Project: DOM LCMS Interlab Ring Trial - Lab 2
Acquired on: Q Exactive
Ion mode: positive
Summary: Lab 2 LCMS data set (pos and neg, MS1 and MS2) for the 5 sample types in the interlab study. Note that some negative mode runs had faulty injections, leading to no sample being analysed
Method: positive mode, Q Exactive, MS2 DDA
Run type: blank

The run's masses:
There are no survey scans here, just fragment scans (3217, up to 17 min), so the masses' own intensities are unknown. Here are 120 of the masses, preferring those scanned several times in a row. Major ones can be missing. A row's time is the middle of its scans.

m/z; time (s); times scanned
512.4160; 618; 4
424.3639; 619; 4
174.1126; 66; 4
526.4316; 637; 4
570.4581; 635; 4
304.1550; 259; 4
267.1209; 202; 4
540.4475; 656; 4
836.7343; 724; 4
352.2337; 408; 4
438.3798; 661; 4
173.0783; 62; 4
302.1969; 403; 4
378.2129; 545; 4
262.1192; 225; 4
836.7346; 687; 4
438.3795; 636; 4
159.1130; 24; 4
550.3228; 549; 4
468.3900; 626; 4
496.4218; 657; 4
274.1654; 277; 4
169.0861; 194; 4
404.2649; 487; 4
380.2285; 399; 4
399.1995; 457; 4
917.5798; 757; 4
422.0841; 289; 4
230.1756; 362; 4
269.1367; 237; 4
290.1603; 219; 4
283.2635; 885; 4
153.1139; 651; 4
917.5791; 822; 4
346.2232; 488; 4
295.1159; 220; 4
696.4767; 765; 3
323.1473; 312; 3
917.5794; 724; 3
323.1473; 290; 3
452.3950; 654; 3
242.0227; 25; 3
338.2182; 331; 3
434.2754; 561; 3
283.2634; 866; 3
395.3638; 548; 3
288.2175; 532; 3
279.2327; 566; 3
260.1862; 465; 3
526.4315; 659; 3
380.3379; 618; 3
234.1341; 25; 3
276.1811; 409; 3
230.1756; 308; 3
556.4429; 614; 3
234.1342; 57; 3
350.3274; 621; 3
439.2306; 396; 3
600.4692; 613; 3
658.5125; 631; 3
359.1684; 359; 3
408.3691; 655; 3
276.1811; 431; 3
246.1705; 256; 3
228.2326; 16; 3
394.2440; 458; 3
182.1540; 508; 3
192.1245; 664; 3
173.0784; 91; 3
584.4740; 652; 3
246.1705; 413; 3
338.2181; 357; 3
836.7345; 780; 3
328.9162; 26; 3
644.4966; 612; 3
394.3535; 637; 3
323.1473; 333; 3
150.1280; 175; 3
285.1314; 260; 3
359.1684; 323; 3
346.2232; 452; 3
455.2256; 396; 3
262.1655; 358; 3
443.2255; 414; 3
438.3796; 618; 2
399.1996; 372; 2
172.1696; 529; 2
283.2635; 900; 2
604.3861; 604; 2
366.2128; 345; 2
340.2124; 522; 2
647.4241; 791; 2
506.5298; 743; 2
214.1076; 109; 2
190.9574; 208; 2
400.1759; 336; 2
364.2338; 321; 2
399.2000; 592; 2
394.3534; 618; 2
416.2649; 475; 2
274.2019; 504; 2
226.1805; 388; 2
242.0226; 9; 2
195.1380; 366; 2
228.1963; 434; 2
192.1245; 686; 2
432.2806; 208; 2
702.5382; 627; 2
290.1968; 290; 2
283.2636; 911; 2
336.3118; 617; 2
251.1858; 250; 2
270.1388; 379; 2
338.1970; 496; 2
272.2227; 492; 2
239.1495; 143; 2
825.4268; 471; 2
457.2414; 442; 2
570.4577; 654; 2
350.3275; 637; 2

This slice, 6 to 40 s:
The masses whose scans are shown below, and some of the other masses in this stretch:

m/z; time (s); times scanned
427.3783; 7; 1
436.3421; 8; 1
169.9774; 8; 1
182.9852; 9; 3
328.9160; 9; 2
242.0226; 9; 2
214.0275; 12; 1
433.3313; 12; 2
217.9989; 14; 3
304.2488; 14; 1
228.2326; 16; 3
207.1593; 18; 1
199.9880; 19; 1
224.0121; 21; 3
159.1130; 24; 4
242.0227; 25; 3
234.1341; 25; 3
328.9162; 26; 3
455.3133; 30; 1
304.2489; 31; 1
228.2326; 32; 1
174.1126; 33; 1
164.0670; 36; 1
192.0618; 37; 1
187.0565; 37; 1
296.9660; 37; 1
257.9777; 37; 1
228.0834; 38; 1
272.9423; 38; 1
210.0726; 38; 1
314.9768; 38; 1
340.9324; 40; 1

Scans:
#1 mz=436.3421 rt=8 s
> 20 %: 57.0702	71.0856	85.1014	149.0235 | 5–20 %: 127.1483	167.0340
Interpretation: [M+NH4]+ of C26H42O4; probably Diisononyl phthalate, CC(C)CCCCCCOC(=O)c1ccccc1C(=O)OCCCCCCC(C)C or a near isomer. Confidence 0.76. Likely class: Benzene and substituted derivatives.
Annotated peaks: 167.0340: C8H7O4+ | 149.0235: C8H5O3+ | 127.1483: C9H19+ | 85.1014: C6H13+ | 71.0856: C5H11+ | 57.0702: C4H9+

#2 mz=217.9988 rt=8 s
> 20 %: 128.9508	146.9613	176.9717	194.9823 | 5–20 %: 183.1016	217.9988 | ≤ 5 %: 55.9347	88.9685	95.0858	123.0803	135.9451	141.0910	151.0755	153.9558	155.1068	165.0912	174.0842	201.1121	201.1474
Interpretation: Reads as inorganic or metal-containing ion. Confidence 0.80.

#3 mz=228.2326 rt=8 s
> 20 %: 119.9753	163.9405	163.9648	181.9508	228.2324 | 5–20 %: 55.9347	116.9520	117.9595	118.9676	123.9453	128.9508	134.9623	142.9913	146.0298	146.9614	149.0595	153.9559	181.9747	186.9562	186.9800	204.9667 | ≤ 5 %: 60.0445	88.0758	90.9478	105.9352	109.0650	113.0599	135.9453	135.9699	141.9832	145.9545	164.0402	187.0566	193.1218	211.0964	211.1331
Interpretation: Tentative composition C14H30NO+. This spectrum alone may not be enough to confirm it. Much of the strong signal is not assigned to this ion.

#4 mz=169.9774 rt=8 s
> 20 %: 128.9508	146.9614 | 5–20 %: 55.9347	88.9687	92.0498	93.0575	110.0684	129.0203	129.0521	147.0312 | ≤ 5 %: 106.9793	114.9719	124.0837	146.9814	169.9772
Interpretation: Reads as inorganic or metal-containing ion. Confidence 0.80.

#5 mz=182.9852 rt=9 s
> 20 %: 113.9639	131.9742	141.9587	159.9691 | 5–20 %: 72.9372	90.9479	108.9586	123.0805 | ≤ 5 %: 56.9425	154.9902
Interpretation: Reads as inorganic or metal-containing ion. Confidence 0.80.

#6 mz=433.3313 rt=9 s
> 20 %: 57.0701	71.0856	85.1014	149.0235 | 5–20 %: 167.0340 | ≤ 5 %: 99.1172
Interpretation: Likely formula C27H44O4 ([M+H]+, ion C27H45O4+). Confidence 0.92. Likely class: Benzene and substituted derivatives.
Structure candidates for C27H44O4 [M+H]+, most likely first: CC(C)CCCCCCCOC(=O)c1ccccc1C(=O)OCCCCCCC(C)C: 14% | 2-O-decyl 1-O-nonyl benzene-1,2-dicarboxylate, CCCCCCCCCCOC(=O)c1ccccc1C(=O)OCCCCCCCCC: 9% | none of these: 77%
Annotated peaks: 167.0340: C8H7O4+ | 149.0235: C8H5O3+ | 85.1014: C6H13+ | 71.0856: C5H11+ | 57.0701: C4H9+

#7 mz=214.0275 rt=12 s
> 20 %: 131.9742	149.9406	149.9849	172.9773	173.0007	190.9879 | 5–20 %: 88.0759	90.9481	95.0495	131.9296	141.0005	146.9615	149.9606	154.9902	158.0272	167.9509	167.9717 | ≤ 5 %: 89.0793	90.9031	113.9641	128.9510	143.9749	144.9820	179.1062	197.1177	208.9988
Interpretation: Reads as inorganic or metal-containing ion. Confidence 0.80.

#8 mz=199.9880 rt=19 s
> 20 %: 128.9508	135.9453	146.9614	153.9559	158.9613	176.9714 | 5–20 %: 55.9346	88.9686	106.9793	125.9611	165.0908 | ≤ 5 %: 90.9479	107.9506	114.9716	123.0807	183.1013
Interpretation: Reads as inorganic or metal-containing ion. Confidence 0.80.

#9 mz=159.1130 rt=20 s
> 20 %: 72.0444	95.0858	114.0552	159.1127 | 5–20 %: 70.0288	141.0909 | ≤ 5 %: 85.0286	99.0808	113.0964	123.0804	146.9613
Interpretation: Tentatively N,N-dimethylmorpholine-4-carboxamide, CN(C)C(=O)N1CCOCC1 (C7H14N2O2, [M+H]+). Confidence 0.59. Likely class: Oxazinanes.
Structure candidates for C7H14N2O2 [M+H]+, most likely first: N,N-dimethylmorpholine-4-carboxamide, CN(C)C(=O)N1CCOCC1: 59% | none of these: 41%
Annotated peaks: 159.1127: C7H15N2O2+ (precursor) | 114.0552: C5H8NO2+ (C2H7N lost) | 85.0286: C4H5O2+ (C3H10N2 lost) | 72.0444: C3H6NO+ (C4H9NO lost) | 70.0288: C3H4NO+ (C4H11NO lost)

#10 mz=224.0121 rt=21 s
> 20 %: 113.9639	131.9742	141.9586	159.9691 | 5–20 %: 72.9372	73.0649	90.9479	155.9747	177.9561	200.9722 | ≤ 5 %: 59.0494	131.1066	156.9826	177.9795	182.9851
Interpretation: Reads as inorganic or metal-containing ion. Confidence 0.80.

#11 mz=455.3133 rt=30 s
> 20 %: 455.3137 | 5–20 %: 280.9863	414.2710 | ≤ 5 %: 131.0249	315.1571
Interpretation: The ion is C27H44NaO4+. Another ion of the same compound would help confirm this.

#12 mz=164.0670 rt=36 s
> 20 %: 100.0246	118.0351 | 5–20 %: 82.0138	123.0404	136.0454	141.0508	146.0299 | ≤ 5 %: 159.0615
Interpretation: Likely magnesium adduct ion: MgC6H10N3O+. Confidence 0.65.

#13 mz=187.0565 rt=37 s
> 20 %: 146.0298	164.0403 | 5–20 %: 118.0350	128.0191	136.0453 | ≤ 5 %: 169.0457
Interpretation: Likely magnesium adduct ion: MgC5H11N2O4+. Confidence 0.79.

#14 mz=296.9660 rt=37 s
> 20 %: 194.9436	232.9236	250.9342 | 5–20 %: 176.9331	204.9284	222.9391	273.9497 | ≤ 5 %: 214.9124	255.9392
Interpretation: Reads as inorganic or metal-containing ion. Confidence 0.80.

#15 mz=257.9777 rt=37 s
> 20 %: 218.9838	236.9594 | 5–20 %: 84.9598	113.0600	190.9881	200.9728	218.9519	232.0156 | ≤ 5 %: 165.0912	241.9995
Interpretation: Likely calcium adduct ion: CaC10H6N2O2S+. Confidence 0.60.

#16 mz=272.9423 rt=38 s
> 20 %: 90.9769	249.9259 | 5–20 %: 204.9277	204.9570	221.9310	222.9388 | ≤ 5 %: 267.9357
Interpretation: Reads as inorganic or metal-containing ion. Confidence 0.80.

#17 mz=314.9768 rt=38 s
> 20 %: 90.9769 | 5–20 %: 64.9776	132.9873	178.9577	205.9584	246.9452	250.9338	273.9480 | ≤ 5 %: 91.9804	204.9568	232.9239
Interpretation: Reads as inorganic or metal-containing ion. Confidence 0.65.

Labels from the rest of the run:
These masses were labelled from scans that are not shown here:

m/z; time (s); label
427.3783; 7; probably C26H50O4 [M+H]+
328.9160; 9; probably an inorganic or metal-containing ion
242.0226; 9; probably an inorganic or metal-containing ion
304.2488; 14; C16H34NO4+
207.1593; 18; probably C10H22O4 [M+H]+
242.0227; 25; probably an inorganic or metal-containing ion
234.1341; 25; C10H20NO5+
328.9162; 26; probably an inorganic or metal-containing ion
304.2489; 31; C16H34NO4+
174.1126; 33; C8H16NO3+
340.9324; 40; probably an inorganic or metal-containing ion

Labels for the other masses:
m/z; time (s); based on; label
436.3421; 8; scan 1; likely Diisononyl phthalate or an isomer, C26H42O4 [M+NH4]+, usually a lab contaminant
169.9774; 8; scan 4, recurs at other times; probably an inorganic or metal-containing ion (perhaps background, or a peak's tail)
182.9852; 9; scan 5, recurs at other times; probably an inorganic or metal-containing ion (perhaps background, or a peak's tail)
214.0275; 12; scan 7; probably an inorganic or metal-containing ion
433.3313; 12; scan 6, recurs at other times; probably C27H44O4 [M+H]+ (perhaps background, or a peak's tail)
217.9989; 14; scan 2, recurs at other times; probably an inorganic or metal-containing ion (perhaps background, or a peak's tail)
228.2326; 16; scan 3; tentatively C14H30NO+ (the spectrum may be mixed)
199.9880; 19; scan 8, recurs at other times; probably an inorganic or metal-containing ion (perhaps background, or a peak's tail)
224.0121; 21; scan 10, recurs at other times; probably an inorganic or metal-containing ion (perhaps background, or a peak's tail)
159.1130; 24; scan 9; tentatively N,N-dimethylmorpholine-4-carboxamide, C7H14N2O2 [M+H]+
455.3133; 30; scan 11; probably C27H44NaO4+
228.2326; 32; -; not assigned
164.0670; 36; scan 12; probably a magnesium adduct ion
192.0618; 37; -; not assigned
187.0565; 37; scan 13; probably a magnesium adduct ion
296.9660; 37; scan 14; probably an inorganic or metal-containing ion
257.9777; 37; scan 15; probably a calcium adduct ion
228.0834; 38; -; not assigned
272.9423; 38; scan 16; probably an inorganic or metal-containing ion
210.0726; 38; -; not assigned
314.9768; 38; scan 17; probably an inorganic or metal-containing ion